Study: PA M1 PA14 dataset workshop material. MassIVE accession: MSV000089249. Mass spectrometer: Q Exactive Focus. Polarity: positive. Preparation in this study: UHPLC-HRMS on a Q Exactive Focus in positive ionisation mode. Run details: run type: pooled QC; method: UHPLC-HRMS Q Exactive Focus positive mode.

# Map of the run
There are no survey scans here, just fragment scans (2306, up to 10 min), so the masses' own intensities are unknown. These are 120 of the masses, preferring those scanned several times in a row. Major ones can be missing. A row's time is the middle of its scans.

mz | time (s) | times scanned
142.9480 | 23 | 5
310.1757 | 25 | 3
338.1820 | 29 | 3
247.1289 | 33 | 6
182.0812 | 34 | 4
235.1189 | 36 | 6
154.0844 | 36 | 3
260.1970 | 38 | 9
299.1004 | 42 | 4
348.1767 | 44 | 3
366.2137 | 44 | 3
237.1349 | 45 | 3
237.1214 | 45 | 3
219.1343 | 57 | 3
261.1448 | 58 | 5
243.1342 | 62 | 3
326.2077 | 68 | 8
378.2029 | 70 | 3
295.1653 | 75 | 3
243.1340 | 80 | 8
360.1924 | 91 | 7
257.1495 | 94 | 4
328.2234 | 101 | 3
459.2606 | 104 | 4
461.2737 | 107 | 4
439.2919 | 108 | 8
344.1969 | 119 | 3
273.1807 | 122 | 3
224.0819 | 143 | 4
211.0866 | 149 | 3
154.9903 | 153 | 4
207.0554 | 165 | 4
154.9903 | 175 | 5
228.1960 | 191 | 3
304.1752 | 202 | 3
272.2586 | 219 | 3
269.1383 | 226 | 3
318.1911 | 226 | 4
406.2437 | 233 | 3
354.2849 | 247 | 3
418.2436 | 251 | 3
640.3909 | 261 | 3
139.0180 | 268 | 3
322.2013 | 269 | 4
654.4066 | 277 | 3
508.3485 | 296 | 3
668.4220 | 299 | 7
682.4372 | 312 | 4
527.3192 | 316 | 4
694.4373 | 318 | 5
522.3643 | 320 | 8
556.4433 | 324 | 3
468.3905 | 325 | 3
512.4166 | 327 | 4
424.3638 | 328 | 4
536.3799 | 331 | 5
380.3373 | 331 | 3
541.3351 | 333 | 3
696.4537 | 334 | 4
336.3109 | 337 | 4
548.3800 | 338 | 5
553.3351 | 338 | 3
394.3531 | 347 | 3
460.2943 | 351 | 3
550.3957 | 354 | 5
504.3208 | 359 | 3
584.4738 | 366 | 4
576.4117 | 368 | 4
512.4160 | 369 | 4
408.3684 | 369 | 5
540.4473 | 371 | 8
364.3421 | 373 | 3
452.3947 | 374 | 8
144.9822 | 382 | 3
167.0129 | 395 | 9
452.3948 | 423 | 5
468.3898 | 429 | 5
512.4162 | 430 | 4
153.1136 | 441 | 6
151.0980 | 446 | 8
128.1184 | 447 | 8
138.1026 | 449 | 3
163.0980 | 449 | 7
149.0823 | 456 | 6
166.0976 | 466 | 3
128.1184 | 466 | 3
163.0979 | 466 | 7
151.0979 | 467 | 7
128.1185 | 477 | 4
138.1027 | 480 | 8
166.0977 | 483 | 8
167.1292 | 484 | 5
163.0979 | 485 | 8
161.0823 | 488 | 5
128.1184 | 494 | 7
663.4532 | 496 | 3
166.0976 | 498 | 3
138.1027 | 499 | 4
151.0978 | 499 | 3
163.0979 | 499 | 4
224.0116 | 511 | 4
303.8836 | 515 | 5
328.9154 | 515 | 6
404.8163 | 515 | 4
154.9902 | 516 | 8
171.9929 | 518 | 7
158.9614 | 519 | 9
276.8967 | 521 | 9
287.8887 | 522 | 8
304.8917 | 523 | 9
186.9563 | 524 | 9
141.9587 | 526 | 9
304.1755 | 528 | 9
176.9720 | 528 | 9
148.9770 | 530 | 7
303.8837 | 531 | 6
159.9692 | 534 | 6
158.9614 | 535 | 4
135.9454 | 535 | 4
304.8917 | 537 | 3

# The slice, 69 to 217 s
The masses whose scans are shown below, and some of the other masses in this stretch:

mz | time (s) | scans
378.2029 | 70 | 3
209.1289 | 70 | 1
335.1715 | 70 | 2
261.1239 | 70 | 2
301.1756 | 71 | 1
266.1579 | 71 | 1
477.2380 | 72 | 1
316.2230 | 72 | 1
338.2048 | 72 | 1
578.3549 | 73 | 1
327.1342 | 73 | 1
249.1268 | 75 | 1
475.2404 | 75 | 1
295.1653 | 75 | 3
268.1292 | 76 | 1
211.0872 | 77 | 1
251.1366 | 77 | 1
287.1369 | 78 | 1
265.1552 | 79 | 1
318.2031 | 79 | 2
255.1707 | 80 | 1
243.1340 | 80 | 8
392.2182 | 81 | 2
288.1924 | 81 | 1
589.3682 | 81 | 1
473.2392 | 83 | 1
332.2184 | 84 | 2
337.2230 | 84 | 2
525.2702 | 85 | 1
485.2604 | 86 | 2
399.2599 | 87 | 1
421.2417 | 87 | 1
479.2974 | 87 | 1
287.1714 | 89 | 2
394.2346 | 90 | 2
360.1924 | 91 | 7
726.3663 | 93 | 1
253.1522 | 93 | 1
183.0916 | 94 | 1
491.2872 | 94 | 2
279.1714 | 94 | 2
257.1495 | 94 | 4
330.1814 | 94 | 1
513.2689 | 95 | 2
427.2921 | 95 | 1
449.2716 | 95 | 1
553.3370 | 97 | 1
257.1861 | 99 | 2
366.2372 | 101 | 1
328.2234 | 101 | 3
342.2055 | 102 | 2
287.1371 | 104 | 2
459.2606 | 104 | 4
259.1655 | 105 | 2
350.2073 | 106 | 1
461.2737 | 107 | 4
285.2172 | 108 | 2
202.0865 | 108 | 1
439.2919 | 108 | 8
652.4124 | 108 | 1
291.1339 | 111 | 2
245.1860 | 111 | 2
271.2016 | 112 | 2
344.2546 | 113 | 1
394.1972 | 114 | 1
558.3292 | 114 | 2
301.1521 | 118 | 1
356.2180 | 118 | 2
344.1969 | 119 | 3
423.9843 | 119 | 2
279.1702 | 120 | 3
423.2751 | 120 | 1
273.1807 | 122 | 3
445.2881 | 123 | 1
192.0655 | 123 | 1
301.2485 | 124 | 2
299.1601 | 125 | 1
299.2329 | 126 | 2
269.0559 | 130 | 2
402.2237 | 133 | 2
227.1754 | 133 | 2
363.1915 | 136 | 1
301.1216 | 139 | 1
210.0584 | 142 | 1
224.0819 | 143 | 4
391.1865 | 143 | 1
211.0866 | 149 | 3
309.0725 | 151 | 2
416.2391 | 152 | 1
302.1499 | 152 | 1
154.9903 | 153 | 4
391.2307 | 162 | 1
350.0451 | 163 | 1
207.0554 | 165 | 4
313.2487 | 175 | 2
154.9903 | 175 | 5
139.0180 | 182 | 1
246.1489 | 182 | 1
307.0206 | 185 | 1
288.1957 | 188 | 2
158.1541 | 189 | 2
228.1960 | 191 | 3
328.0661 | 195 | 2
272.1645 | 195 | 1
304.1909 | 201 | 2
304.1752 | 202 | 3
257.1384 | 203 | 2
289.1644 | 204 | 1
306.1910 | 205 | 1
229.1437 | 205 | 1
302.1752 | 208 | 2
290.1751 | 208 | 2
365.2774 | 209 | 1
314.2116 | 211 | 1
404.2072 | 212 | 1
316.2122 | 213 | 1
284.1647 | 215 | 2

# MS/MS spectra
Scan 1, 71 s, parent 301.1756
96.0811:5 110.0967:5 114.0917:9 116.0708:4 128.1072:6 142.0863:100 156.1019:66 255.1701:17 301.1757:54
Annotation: Likely formula C14H24N2O5 ([M+H]+, ion C14H25N2O5+). Estimated probability 0.94. Likely class: Carboxylic acids and derivatives.
Annotated peaks:
- 96.0811 C6H10N+
- 110.0967 C7H12N+
- 114.0917 C6H12NO+
- 116.0708 C5H10NO2+
- 128.1072 C7H14NO+
- 142.0863 C7H12NO2+
- 156.1019 C8H14NO2+
- 255.1701 C13H23N2O3+ (CH2O2 lost)
- 301.1757 C14H25N2O5+ (precursor)

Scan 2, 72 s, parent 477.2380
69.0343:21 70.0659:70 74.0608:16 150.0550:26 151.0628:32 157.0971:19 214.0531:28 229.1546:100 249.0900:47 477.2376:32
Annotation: Ion formula C20H37N4O7S+; adduct and structure open. Estimated probability 0.97. Likely class: Polypeptides.
Annotated peaks:
- 69.0343 C4H5O+
- 70.0659 C4H8N+
- 74.0608 C3H8NO+
- 150.0550 C8H8NO2+
- 151.0628 C6H7N4O+
- 157.0971 C7H13N2O2+
- 229.1546 C11H21N2O3+
- 249.0900 C15H11N3O+•
- 477.2376 C20H37N4O7S+ (precursor)

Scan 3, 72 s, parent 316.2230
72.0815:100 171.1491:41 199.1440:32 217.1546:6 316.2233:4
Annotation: [M+H]+ of C15H29N3O4; probably CC(C)C(N)C(=O)NC(C(=O)NC(C(=O)O)C(C)C)C(C)C or a near isomer. Estimated probability 0.76. Likely class: Polypeptides.
Annotated peaks:
- 72.0815 C4H10N+
- 171.1491 C9H19N2O+
- 199.1440 C10H19N2O2+
- 217.1546 C10H21N2O3+ (C5H9NO lost)
- 316.2233 C15H30N3O4+ (precursor)

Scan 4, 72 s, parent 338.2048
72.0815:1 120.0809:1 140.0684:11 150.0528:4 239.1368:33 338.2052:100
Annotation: Comes out with scan 3, and the two masses fit one molecule, C15H29N3O4, as [M+H]+ there and [M+Na]+ here. The ion is then C15H29N3NaO4+.
Candidates for C15H29N3O4 [M+Na]+, with the chance of each:
- CC(C)C(N)C(=O)NC(C(=O)NC(C(=O)O)C(C)C)C(C)C 35%
- other 65%
Annotated peaks:
- 72.0815 C4H10N+
- 140.0684 C5H11NNaO2+
- 150.0528 C6H9NNaO2+
- 239.1368 C10H20N2NaO3+ (C5H9NO lost)
- 338.2052 C15H29N3NaO4+ (precursor)

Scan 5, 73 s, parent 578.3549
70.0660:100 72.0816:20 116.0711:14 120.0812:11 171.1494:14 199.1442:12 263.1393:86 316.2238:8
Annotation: By mass alone: 120.0812 C8H10N+, 116.0711 C5H10NO2+, 72.0816 C4H10N+.

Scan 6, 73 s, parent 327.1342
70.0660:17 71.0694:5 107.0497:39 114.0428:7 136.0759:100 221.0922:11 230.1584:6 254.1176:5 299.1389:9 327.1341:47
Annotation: Ion formula C18H19N2O4+; adduct and structure open. Estimated probability 1.00. Likely class: Carboxylic acids and derivatives.
Annotated peaks:
- 70.0660 C4H8N+
- 107.0497 C7H7O+
- 136.0759 C8H10NO+
- 221.0922 C11H13N2O3+
- 254.1176 C16H16NO2+ (C2H3NO2 lost)
- 299.1389 C17H19N2O3+ (CO lost)
- 327.1341 C18H19N2O4+ (precursor)

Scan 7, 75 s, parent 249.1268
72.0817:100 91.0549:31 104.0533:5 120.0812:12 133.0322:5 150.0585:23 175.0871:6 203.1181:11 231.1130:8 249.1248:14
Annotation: C10H20N2O3S, [M+H]+: CSCCC(NC(=O)C(N)C(C)C)C(=O)O or an isomer (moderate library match). Class: Organic acids and derivatives > Carboxylic acids and derivatives.
Annotated peaks:
- 72.0817 C4H10N+
- 104.0533 C4H10NS+
- 133.0322 C5H9O2S+
- 150.0585 C5H12NO2S+ (C5H9NO lost)
- 249.1248 C10H21N2O3S+ (precursor)

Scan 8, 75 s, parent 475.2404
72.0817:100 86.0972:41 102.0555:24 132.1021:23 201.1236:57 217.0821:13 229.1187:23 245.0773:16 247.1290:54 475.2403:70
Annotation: Likely formula C20H34N4O9 ([M+H]+, ion C20H35N4O9+). Estimated probability 0.96.
Annotated peaks:
- 72.0817 C4H10N+
- 86.0972 C5H12N+
- 102.0555 C4H8NO2+
- 132.1021 C6H14NO2+
- 201.1236 C9H17N2O3+
- 217.0821 C8H13N2O5+
- 229.1187 C10H17N2O4+
- 245.0773 C9H13N2O6+
- 247.1290 C10H19N2O5+
- 475.2403 C20H35N4O9+ (precursor)

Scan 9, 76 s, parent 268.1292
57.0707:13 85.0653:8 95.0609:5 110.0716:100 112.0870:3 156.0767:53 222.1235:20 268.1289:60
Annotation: Likely formula C12H17N3O4 ([M+H]+, ion C12H18N3O4+). Estimated probability 0.98. Likely class: Carboxylic acids and derivatives.
Annotated peaks:
- 57.0707 C4H9+
- 85.0653 C5H9O+
- 95.0609 C5H7N2+
- 110.0716 C5H8N3+
- 156.0767 C6H10N3O2+
- 222.1235 C11H16N3O2+ (CH2O2 lost)
- 268.1289 C12H18N3O4+ (precursor)

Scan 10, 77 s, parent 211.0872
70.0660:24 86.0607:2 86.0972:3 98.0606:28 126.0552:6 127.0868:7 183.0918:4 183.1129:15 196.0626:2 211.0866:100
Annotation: Likely formula C13H10N2O ([M+H]+, ion C13H11N2O+).

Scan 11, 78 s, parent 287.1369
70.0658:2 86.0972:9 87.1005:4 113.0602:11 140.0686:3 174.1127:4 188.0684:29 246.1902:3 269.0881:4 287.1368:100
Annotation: Likely formula C14H20N2O3 ([M+Na]+, ion C14H20N2NaO3+). Estimated probability 0.93. Likely class: Carboxylic acids and derivatives.
Candidates for C14H20N2O3 [M+Na]+, with the chance of each:
- Phenylalanylvaline, CC(C)C(NC(=O)C(N)Cc1ccccc1)C(=O)O 14%
- Valylphenylalanine, CC(C)C(N)C(=O)NC(Cc1ccccc1)C(=O)O 11%
- CC(C)C(NC(=O)CNCc1ccccc1)C(=O)O 9%
- other 66%
Annotated peaks:
- 70.0658 C4H8N+
- 86.0972 C5H12N+
- 113.0602 C6H9O2+
- 140.0686 C5H11NNaO2+
- 174.1127 C8H16NO3+
- 188.0684 C9H11NNaO2+ (C5H9NO lost)
- 287.1368 C14H20N2NaO3+ (precursor)

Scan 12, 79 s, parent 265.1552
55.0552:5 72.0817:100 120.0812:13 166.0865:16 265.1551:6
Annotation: Elutes with scan 11, and together they fit one molecule, C14H20N2O3, as [M+Na]+ there and [M+H]+ here. [M+H]+ of C14H20N2O3; probably Valylphenylalanine, CC(C)C(N)C(=O)NC(Cc1ccccc1)C(=O)O or a near isomer. Estimated probability 0.77. Likely class: Carboxylic acids and derivatives.
Annotated peaks:
- 55.0552 C4H7+
- 72.0817 C4H10N+
- 120.0812 C8H10N+
- 166.0865 C9H12NO2+ (C5H9NO lost)
- 265.1551 C14H21N2O3+ (precursor)

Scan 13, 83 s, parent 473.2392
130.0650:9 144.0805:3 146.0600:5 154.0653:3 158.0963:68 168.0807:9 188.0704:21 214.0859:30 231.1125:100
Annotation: Tentative composition C24H33N4O6+. This ion alone may not settle the call. Estimated probability 0.59.
Annotated peaks:
- 130.0650 C9H8N+
- 146.0600 C9H8NO+
- 158.0963 C11H12N+
- 168.0807 C12H10N+
- 188.0704 C11H10NO2+
- 231.1125 C13H15N2O2+

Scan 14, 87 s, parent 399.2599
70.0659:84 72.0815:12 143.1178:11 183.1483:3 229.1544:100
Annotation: Tentatively CCC(C)C(NC(=O)C1CCCN1C(=O)C(NC(=O)C(C)N)C(C)C)C(=O)O or a related isomer (C19H34N4O5, [M+H]+). Estimated probability 0.52.
Candidates for C19H34N4O5 [M+H]+, with the chance of each:
- CCC(C)C(NC(=O)C1CCCN1C(=O)C(NC(=O)C(C)N)C(C)C)C(=O)O 36%
- CC(C)CC(NC(=O)C1CCCN1C(=O)C(NC(=O)C(C)N)C(C)C)C(=O)O (in silico) 3%
- other 61%
Annotated peaks:
- 70.0659 C4H8N+
- 72.0815 C4H10N+
- 143.1178 C7H15N2O+
- 229.1544 C11H21N2O3+

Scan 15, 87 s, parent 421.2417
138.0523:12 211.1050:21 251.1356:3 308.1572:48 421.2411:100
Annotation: Elutes with scan 14, and together they fit one molecule, C19H34N4O5, as [M+H]+ there and [M+Na]+ here. That would make the ion C19H34N4NaO5+.

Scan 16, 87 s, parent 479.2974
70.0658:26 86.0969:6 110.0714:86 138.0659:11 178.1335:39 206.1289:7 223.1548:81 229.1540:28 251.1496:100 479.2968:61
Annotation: Ion formula C23H39N6O5+; adduct and structure open. Estimated probability 1.00. Likely class: Polypeptides.
Annotated peaks:
- 70.0658 C4H8N+
- 86.0969 C5H12N+
- 110.0714 C5H8N3+
- 138.0659 C6H8N3O+
- 178.1335 C10H16N3+
- 206.1289 C11H16N3O+
- 223.1548 C10H23O5+
- 479.2968 C23H39N6O5+ (precursor)

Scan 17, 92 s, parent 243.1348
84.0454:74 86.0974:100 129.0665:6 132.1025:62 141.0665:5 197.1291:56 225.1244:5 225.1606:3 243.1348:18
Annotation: Likely formula C11H18N2O4 ([M+H]+, ion C11H19N2O4+). Estimated probability 0.83. Likely class: Carboxylic acids and derivatives.
Candidates for C11H18N2O4 [M+H]+, with the chance of each:
- 3-(5-butan-2-yl-3,6-dioxopiperazin-2-yl)propanoic acid, CCC(C)C1NC(=O)C(CCC(=O)O)NC1=O 7%
- PyroglutamylIsoleucine, CCC(C)C(NC(=O)C1CCC(=O)N1)C(=O)O 6%
- Pyroglutamylleucine, CC(C)CC(NC(=O)C1CCC(=O)N1)C(=O)O 5%
- other 82%
Annotated peaks:
- 84.0454 C4H6NO+
- 86.0974 C5H12N+
- 129.0665 C5H9N2O2+
- 132.1025 C6H14NO2+
- 141.0665 C6H9N2O2+
- 197.1291 C10H17N2O2+ (CH2O2 lost)
- 225.1244 C11H17N2O3+ (H2O lost)
- 243.1348 C11H19N2O4+ (precursor)

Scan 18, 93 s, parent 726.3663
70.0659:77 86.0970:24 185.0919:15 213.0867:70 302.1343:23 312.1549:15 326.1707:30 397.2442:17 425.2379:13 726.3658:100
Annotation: By mass alone: 86.0970 C5H12N+, 70.0659 C4H8N+. Commonly read as 86.0970 (leucine or isoleucine immonium), 70.0659 (proline immonium), though other structures fit.

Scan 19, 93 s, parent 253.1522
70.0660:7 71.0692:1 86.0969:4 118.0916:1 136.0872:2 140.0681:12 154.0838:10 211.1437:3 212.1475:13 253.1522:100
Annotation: Likely formula C11H22N2O3 ([M+Na]+, ion C11H22N2NaO3+). Estimated probability 0.98. Likely class: Carboxylic acids and derivatives.
Annotated peaks:
- 70.0660 C4H8N+
- 86.0969 C5H12N+
- 140.0681 C5H11NNaO2+
- 154.0838 C6H13NNaO2+ (C5H9NO lost)
- 211.1437 C11H19N2O2+
- 253.1522 C11H22N2NaO3+ (precursor)

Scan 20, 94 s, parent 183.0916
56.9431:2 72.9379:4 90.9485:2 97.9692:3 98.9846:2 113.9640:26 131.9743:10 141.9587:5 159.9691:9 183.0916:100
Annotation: Likely inorganic or metal-containing ion. Estimated probability 0.80.

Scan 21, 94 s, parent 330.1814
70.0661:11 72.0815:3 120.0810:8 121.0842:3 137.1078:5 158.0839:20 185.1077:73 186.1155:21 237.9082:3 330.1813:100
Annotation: Likely formula C18H23N3O3 ([M+H]+, ion C18H24N3O3+). Estimated probability 0.74.
Annotated peaks:
- 70.0661 C4H8N+
- 120.0810 C8H10N+
- 137.1078 C8H13N2+
- 158.0839 C10H10N2+•
- 185.1077 C12H13N2+
- 186.1155 C12H14N2+•
- 330.1813 C18H24N3O3+ (precursor)

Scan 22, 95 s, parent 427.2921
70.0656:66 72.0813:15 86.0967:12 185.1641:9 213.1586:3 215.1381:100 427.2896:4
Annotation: Ion formula C21H39N4O5+; adduct and structure open. This ion alone may not settle the call.

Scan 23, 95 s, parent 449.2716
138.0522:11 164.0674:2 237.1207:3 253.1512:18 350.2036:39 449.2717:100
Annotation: Not annotated.

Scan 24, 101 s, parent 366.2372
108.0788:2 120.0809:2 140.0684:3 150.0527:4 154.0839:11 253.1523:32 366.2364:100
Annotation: Likely formula C17H33N3O4 ([M+Na]+, ion C17H33N3NaO4+). This scan alone may not settle the call. Estimated probability 0.83.
Annotated peaks:
- 108.0788 C5H11NNa+
- 120.0809 C8H10N+
- 140.0684 C5H11NNaO2+
- 150.0527 C6H9NNaO2+
- 154.0839 C6H13NNaO2+
- 253.1523 C11H22N2NaO3+
- 366.2364 C17H33N3NaO4+ (precursor)

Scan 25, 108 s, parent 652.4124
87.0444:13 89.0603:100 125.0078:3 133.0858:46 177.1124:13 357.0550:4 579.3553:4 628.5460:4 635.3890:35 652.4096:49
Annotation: [M+NH4]+ of C28H58O15, probably HO-PEG14-OH, OCCOCCOCCOCCOCCOCCOCCOCCOCCOCCOCCOCCOCCOCCO. Estimated probability 0.83. Likely class: Organooxygen compounds.
Candidates for C28H58O15 [M+NH4]+, with the chance of each:
- HO-PEG14-OH, OCCOCCOCCOCCOCCOCCOCCOCCOCCOCCOCCOCCOCCOCCO 83%
- other 17%
Annotated peaks:
- 87.0444 C4H7O2+
- 89.0603 C4H9O2+ (*CCOCCO)
- 133.0858 C6H13O3+ (*CCOCCOCCO)
- 177.1124 C8H17O4+ (*CCOCCOCCOCCO)
- 635.3890 C28H59O15+ (NH3 lost)
- 652.4096 C28H62NO15+ (precursor)

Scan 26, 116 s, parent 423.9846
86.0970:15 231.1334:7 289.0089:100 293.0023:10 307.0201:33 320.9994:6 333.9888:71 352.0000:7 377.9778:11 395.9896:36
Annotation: Formula candidates: C17H15BrNO5S+ 0.10. Mass differences fit CO to 395.9896. By mass alone: 86.0970 C5H12N+.

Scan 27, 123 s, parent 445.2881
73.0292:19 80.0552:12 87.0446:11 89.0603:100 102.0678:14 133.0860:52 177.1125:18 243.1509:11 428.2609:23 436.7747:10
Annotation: By mass alone: 133.0860 C6H13O3+, 89.0603 C4H9O2+, 87.0446 C4H7O2+, 73.0292 C3H5O2+. Commonly read as 133.0860 (polyethylene glycol unit), 89.0603 (polyethylene glycol unit), though other structures fit.

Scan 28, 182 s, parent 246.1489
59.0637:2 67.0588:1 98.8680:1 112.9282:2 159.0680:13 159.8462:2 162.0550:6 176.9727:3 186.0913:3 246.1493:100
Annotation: Tentatively 2-hexyl-1-hydroxyquinolin-4-one, CCCCCCc1cc(=O)c2ccccc2n1O (C15H19NO2, [M+H]+). Estimated probability 0.53. Likely class: Quinolines and derivatives.
Candidates for C15H19NO2 [M+H]+, with the chance of each:
- 2-hexyl-1-hydroxyquinolin-4-one, CCCCCCc1cc(=O)c2ccccc2n1O 53%
- other 47%
Annotated peaks:
- 159.0680 C10H9NO+•
- 162.0550 C9H8NO2+ (C6H12 lost)
- 186.0913 C12H12NO+ (C3H8O lost)
- 246.1493 C15H20NO2+ (precursor)

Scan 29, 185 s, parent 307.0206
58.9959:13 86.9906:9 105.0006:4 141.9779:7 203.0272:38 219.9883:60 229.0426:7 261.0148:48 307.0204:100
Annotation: Ion formula C13H11N2O3S2+; adduct and structure open. Estimated probability 1.00. Likely class: Carboxylic acids and derivatives.
Annotated peaks:
- 58.9959 C2H3S+
- 86.9906 C3H3OS+
- 105.0006 C3H5O2S+
- 141.9779 C5H4NS2+
- 203.0272 C10H7N2OS+
- 219.9883 C10H6NOS2+ (C3H5NO2 lost)
- 261.0148 C12H9N2OS2+ (CH2O2 lost)
- 307.0204 C13H11N2O3S2+ (precursor)

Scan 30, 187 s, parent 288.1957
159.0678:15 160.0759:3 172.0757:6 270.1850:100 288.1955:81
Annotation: Ion formula C18H26NO2+; adduct and structure open. Estimated probability 1.00. Likely class: Quinolines and derivatives.
Annotated peaks:
- 159.0678 C10H9NO+•
- 172.0757 C11H10NO+
- 270.1850 C18H24NO+ (H2O lost)
- 288.1955 C18H26NO2+ (precursor)

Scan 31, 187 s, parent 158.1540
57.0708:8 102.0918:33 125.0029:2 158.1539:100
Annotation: Likely formula C9H19NO ([M+H]+, ion C9H20NO+). Estimated probability 0.97.
Annotated peaks:
- 57.0708 C4H9+
- 102.0918 C5H12NO+ (C4H8 lost)
- 158.1539 C9H20NO+ (precursor)

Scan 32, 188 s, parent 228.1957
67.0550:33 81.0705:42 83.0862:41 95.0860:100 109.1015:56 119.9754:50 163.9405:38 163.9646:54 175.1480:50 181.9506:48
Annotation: Ion formula C13H26NO2+; adduct and structure open. Estimated probability 0.99.
Annotated peaks:
- 67.0550 C5H7+
- 81.0705 C6H9+
- 83.0862 C6H11+
- 95.0860 C7H11+
- 109.1015 C8H13+
- 175.1480 C13H19+ (2 H2O + NH3 lost)

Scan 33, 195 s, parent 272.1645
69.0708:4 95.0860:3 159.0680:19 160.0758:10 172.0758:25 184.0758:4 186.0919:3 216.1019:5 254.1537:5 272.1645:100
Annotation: Likely formula C17H21NO2 ([M+H]+, ion C17H22NO2+). Estimated probability 0.93. Likely class: Quinolines and derivatives.
Candidates for C17H21NO2 [M+H]+, with the chance of each:
- 2-heptyl-4-oxo-1H-quinoline-3-carbaldehyde, CCCCCCCc1[nH]c2ccccc2c(=O)c1C=O 9%
- CCCCCCC=Cc1cc(=O)c2ccccc2n1O (in silico) 6%
- other 85%
Annotated peaks:
- 69.0708 C5H9+
- 95.0860 C7H11+
- 159.0680 C10H9NO+•
- 160.0758 C10H10NO+
- 172.0758 C11H10NO+
- 184.0758 C12H10NO+ (C5H12O lost)
- 186.0919 C12H12NO+ (C5H10O lost)
- 216.1019 C13H14NO2+ (C4H8 lost)
- 254.1537 C17H20NO+ (H2O lost)
- 272.1645 C17H22NO2+ (precursor)

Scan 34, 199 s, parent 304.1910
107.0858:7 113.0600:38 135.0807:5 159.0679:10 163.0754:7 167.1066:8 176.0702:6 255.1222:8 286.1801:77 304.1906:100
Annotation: Ion formula C18H26NO3+; adduct and structure open. Estimated probability 0.97.
Annotated peaks:
- 107.0858 C8H11+
- 113.0600 C6H9O2+
- 135.0807 C9H11O+
- 159.0679 C10H9NO+•
- 163.0754 C10H11O2+
- 167.1066 C10H15O2+
- 176.0702 C10H10NO2+
- 286.1801 C18H24NO2+ (H2O lost)
- 304.1906 C18H26NO3+ (precursor)

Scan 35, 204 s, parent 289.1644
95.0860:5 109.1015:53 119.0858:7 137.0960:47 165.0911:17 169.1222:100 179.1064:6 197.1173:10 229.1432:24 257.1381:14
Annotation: Likely formula C14H24O6 ([M+H]+, ion C14H25O6+). Estimated probability 0.99. Likely class: Fatty Acyls.
Annotated peaks:
- 95.0860 C7H11+
- 109.1015 C8H13+
- 119.0858 C9H11+
- 137.0960 C9H13O+
- 169.1222 C10H17O2+
- 179.1064 C11H15O2+
- 197.1173 C11H17O3+ (C3H8O3 lost)
- 229.1432 C12H21O4+ (C2H4O2 lost)
- 257.1381 C13H21O5+ (CH4O lost)

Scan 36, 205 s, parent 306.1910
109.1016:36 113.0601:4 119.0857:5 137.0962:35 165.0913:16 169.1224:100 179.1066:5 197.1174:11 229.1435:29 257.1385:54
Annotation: Appears at about the same time as scan 35, and together they fit one molecule, C14H24O6, as [M+H]+ there and [M+NH4]+ here. The ion is then C14H28NO6+.
Annotated peaks:
- 109.1016 C8H13+
- 113.0601 C6H9O2+
- 119.0857 C9H11+
- 137.0962 C9H13O+
- 165.0913 C10H13O2+
- 169.1224 C10H17O2+
- 179.1066 C11H15O2+
- 197.1174 C11H17O3+
- 229.1435 C12H21O4+ (C2H7NO2 lost)
- 257.1385 C13H21O5+

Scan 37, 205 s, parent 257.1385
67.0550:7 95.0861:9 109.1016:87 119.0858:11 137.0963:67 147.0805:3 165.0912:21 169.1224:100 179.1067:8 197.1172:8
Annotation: Ion formula C13H21O5+; adduct and structure open. Estimated probability 1.00.
Annotated peaks:
- 67.0550 C5H7+
- 95.0861 C7H11+
- 109.1016 C8H13+
- 119.0858 C9H11+
- 137.0963 C9H13O+
- 165.0912 C10H13O2+ (C3H8O3 lost)
- 169.1224 C10H17O2+ (C3H4O3 lost)
- 179.1067 C11H15O2+ (C2H6O3 lost)
- 197.1172 C11H17O3+ (C2H4O2 lost)

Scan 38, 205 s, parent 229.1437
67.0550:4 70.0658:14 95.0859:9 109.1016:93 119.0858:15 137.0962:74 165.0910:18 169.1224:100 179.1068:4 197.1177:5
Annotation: Mass differences fit C2H4O2 to 169.1224. By mass alone: 137.0962 C9H13O+, 109.1016 C8H13+, 95.0859 C7H11+, 70.0658 C4H8N+.

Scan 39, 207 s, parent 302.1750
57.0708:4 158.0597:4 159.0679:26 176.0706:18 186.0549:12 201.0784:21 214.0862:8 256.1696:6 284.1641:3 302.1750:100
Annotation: Likely formula C18H23NO3 ([M+H]+, ion C18H24NO3+). Estimated probability 0.98. Likely class: Quinolines and derivatives.
Annotated peaks:
- 57.0708 C4H9+
- 158.0597 C10H8NO+
- 159.0679 C10H9NO+•
- 176.0706 C10H10NO2+
- 186.0549 C11H8NO2+
- 201.0784 C12H11NO2+•
- 214.0862 C13H12NO2+ (C5H12O lost)
- 256.1696 C17H22NO+ (CH2O2 lost)
- 302.1750 C18H24NO3+ (precursor)

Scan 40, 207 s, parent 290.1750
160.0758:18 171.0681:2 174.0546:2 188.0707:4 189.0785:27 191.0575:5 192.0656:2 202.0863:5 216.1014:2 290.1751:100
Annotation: Ion formula C17H24NO3+; adduct and structure open. Estimated probability 1.00. Likely class: Quinolines and derivatives.
Annotated peaks:
- 160.0758 C10H10NO+
- 174.0546 C10H8NO2+
- 188.0707 C11H10NO2+
- 189.0785 C11H11NO2+•
- 191.0575 C10H9NO3+•
- 192.0656 C10H10NO3+ (C7H14 lost)
- 202.0863 C12H12NO2+ (C5H12O lost)
- 290.1751 C17H24NO3+ (precursor)

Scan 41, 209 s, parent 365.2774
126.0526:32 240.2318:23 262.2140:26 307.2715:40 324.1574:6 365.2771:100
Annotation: Ion formula C19H38N2NaO3+; adduct and structure open.

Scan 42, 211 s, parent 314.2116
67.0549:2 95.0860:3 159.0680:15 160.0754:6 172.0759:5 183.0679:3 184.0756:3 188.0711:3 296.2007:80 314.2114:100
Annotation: Tentative composition C20H28NO2+. Estimated probability 0.90. Likely class: Quinolines and derivatives.
Annotated peaks:
- 159.0680 C10H9NO+•
- 160.0754 C10H10NO+
- 172.0759 C11H10NO+
- 296.2007 C20H26NO+ (H2O lost)
- 314.2114 C20H28NO2+ (precursor)

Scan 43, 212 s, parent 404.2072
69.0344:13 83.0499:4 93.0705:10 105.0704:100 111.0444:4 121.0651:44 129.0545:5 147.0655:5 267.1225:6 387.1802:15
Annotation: Likely formula C22H26O6 ([M+NH4]+, ion C22H30NO6+). Estimated probability 0.97.
Candidates for C22H26O6 [M+NH4]+, with the chance of each:
- Cc1ccc(C2OC3COC(c4ccc(C)cc4)OC3C(C(O)CO)O2)cc1 47%
- Cc1ccc(C2OCC(C(O)C(O)C3COC(c4ccc(C)cc4)O3)O2)cc1 9%
- Cc1ccccc1C1OC2COC(c3ccccc3C)OC2C(C(O)CO)O1 4%
- Cc1ccc(C2OCC(C3OC(c4ccc(C)cc4)OC3C(O)CO)O2)cc1 3%
- other 37%
Annotated peaks:
- 69.0344 C4H5O+
- 83.0499 C5H7O+
- 93.0705 C7H9+
- 105.0704 C8H9+
- 111.0444 C6H7O2+
- 121.0651 C8H9O+
- 129.0545 C6H9O3+
- 147.0655 C6H11O4+
- 267.1225 C14H19O5+
- 387.1802 C22H27O6+ (NH3 lost)

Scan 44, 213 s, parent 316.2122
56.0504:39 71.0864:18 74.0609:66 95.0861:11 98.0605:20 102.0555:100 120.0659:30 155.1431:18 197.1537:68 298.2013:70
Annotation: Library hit: CCCCCCCCCC(=O)CC(=O)NC(CCO)C(=O)O; C16H29NO5; [M+H]+.
Annotated peaks:
- 56.0504 C3H6N+
- 71.0864 C5H11+ (*CCCCC)
- 74.0609 C3H8NO+
- 95.0861 C7H11+
- 98.0605 C5H8NO+
- 102.0555 C4H8NO2+
- 120.0659 C4H10NO3+ (*NC(CCO)C(=O)O)
- 155.1431 C10H19O+ (*C(=O)CCCCCCCCC)
- 197.1537 C12H21O2+ (*C(=O)CC(=O)CCCCCCCCC)
- 298.2013 C16H28NO4+ (H2O lost)

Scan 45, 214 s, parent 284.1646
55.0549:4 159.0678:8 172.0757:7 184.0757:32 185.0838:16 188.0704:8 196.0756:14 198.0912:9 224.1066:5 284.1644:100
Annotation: Ion C18H22NO2+; neutral C18H21NO2, RDBE 9; structure open.
Annotated peaks:
- 55.0549 C4H7+
- 159.0678 C10H9NO+•
- 172.0757 C11H10NO+
- 184.0757 C12H10NO+
- 185.0838 C12H11NO+•
- 188.0704 C11H10NO2+ (C7H12 lost)
- 196.0756 C13H10NO+ (C5H12O lost)
- 198.0912 C13H12NO+ (C5H10O lost)
- 284.1644 C18H22NO2+ (precursor)

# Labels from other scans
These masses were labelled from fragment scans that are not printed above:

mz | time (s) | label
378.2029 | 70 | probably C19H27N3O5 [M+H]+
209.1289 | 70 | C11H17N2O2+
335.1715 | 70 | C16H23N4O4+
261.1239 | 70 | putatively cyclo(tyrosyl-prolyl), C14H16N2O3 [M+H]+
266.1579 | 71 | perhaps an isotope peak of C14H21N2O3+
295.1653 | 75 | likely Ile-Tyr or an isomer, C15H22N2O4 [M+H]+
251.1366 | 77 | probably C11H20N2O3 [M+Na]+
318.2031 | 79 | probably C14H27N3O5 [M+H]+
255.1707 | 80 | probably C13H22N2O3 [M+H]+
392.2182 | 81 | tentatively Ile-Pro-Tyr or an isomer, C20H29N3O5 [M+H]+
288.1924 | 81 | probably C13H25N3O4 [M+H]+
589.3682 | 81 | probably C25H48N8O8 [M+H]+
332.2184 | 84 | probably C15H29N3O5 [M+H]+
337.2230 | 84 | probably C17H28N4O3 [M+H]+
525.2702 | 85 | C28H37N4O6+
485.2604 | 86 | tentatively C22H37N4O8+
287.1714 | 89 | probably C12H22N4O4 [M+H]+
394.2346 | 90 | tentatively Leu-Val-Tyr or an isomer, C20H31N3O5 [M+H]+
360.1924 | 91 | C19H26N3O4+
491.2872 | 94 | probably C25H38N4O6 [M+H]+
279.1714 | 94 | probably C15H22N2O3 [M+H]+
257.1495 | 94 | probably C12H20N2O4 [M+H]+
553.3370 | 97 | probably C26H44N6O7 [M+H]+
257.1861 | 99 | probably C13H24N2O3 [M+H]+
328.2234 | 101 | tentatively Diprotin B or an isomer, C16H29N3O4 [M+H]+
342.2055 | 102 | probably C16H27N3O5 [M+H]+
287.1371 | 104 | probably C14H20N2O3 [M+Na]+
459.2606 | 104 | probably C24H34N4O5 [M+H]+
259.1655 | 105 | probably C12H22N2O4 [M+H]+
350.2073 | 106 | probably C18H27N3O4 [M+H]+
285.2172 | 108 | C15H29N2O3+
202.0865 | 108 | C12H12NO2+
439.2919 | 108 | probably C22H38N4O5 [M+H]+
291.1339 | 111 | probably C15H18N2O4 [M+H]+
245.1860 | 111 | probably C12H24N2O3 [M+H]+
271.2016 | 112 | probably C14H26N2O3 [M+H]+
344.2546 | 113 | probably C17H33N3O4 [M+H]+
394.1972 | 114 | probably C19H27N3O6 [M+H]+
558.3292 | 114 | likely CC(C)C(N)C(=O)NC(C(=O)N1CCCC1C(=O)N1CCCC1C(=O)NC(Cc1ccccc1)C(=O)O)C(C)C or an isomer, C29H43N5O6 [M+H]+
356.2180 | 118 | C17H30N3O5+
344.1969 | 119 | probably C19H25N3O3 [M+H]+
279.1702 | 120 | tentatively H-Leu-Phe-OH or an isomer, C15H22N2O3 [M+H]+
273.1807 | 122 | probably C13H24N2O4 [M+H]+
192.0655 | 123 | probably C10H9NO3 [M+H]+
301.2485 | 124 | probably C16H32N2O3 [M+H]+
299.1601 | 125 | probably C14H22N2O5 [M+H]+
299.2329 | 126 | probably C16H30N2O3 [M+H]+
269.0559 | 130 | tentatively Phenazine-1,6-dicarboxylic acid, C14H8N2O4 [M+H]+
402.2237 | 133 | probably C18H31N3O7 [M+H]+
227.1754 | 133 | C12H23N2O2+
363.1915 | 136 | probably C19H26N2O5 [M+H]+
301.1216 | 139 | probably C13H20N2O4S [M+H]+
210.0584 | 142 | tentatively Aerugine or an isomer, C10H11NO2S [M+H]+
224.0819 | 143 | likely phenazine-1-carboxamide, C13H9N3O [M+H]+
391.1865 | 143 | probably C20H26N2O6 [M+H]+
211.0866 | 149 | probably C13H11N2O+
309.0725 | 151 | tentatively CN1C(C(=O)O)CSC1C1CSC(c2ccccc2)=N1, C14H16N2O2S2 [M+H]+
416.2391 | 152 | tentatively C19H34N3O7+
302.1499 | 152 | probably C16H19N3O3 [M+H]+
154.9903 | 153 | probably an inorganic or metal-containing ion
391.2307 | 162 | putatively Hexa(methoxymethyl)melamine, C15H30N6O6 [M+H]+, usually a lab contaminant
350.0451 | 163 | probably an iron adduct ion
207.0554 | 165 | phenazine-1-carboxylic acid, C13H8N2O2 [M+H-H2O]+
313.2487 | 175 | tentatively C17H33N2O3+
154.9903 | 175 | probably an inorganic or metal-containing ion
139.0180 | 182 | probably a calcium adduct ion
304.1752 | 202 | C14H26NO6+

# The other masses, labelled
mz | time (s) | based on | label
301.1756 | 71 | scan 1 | probably C14H24N2O5 [M+H]+
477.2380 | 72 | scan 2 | C20H37N4O7S+
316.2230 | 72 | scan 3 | likely CC(C)C(N)C(=O)NC(C(=O)NC(C(=O)O)C(C)C)C(C)C or an isomer, C15H29N3O4 [M+H]+
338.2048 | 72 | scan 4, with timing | probably [M+Na]+ of the molecule that gives 316.2230 (likely CC(C)C(N)C(=O)NC(C(=O)NC(C(=O)O)C(C)C)C(C)C or an isomer)
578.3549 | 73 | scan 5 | unknown
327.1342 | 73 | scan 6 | C18H19N2O4+
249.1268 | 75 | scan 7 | tentatively CSCCC(NC(=O)C(N)C(C)C)C(=O)O or an isomer, C10H20N2O3S [M+H]+
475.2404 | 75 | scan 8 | probably C20H34N4O9 [M+H]+
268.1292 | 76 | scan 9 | probably C12H17N3O4 [M+H]+
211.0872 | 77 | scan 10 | probably C13H10N2O [M+H]+
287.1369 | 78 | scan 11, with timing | probably [M+Na]+ of the molecule that gives 265.1552 (likely Valylphenylalanine or an isomer)
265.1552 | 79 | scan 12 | likely Valylphenylalanine or an isomer, C14H20N2O3 [M+H]+
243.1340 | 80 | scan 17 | probably C11H18N2O4 [M+H]+
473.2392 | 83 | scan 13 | tentatively C24H33N4O6+
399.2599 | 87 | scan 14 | tentatively CCC(C)C(NC(=O)C1CCCN1C(=O)C(NC(=O)C(C)N)C(C)C)C(=O)O or an isomer, C19H34N4O5 [M+H]+
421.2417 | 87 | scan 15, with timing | probably [M+Na]+ of the molecule that gives 399.2599 (C19H34N4O5)
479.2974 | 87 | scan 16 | C23H39N6O5+
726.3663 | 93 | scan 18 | unknown
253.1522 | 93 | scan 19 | probably C11H22N2O3 [M+Na]+
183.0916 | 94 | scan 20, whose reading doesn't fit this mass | unknown
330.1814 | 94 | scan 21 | probably C18H23N3O3 [M+H]+
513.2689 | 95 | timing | probably [M+Na]+ of the molecule that gives 491.2872 (C25H38N4O6)
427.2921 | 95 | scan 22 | probably C21H39N4O5+
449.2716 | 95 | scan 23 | unknown
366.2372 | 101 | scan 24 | probably C17H33N3O4 [M+Na]+
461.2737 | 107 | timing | probably [M+Na]+ of the molecule that gives 439.2919 (C22H38N4O5)
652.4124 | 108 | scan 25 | likely HO-PEG14-OH, C28H58O15 [M+NH4]+, usually a lab contaminant
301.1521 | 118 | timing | probably [M+Na]+ of the molecule that gives 279.1702 (tentatively H-Leu-Phe-OH or an isomer)
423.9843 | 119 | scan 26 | unknown
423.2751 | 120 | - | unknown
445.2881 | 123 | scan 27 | unknown
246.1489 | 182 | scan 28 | tentatively 2-hexyl-1-hydroxyquinolin-4-one, C15H19NO2 [M+H]+
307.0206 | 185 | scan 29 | C13H11N2O3S2+
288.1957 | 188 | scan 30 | C18H26NO2+
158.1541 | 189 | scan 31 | probably C9H19NO [M+H]+
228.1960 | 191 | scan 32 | C13H26NO2+
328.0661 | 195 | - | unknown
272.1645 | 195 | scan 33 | probably C17H21NO2 [M+H]+
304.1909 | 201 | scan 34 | C18H26NO3+
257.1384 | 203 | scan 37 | C13H21O5+
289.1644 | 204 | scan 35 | probably C14H24O6 [M+H]+
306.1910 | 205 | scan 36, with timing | probably [M+NH4]+ of the molecule that gives 289.1644 (C14H24O6)
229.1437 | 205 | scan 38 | unknown
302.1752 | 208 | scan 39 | probably C18H23NO3 [M+H]+
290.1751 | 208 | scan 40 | C17H24NO3+
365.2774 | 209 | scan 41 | probably C19H38N2NaO3+
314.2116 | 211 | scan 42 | tentatively C20H28NO2+
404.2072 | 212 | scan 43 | probably C22H26O6 [M+NH4]+
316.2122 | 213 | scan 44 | putatively CCCCCCCCCC(=O)CC(=O)NC(CCO)C(=O)O, C16H29NO5 [M+H]+
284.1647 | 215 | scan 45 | C18H22NO2+

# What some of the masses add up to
- At 72 s, 2 masses probably come from one molecule, likely CC(C)C(N)C(=O)NC(C(=O)NC(C(=O)O)C(C)C)C(C)C or an isomer (C15H29N3O4): 316.2230 [M+H]+ and 338.2048 [M+Na]+.
- At 79 s, 2 masses probably come from one molecule, likely Valylphenylalanine or an isomer (C14H20N2O3): 265.1552 [M+H]+ and 287.1369 [M+Na]+.
- At 87 s, 2 masses probably come from one molecule, tentatively CCC(C)C(NC(=O)C1CCCN1C(=O)C(NC(=O)C(C)N)C(C)C)C(=O)O or an isomer (C19H34N4O5): 399.2599 [M+H]+ and 421.2417 [M+Na]+.
- At 94 s, 2 masses probably come from one molecule, C25H38N4O6: 491.2872 [M+H]+ and 513.2689 [M+Na]+.
- At 108 s, 2 masses probably come from one molecule, C22H38N4O5: 439.2919 [M+H]+ and 461.2737 [M+Na]+.
- At 120 s, 2 masses probably come from one molecule, tentatively H-Leu-Phe-OH or an isomer (C15H22N2O3): 279.1702 [M+H]+ and 301.1521 [M+Na]+.
- At 204 s, 2 masses probably come from one molecule, C14H24O6: 289.1644 [M+H]+ and 306.1910 [M+NH4]+.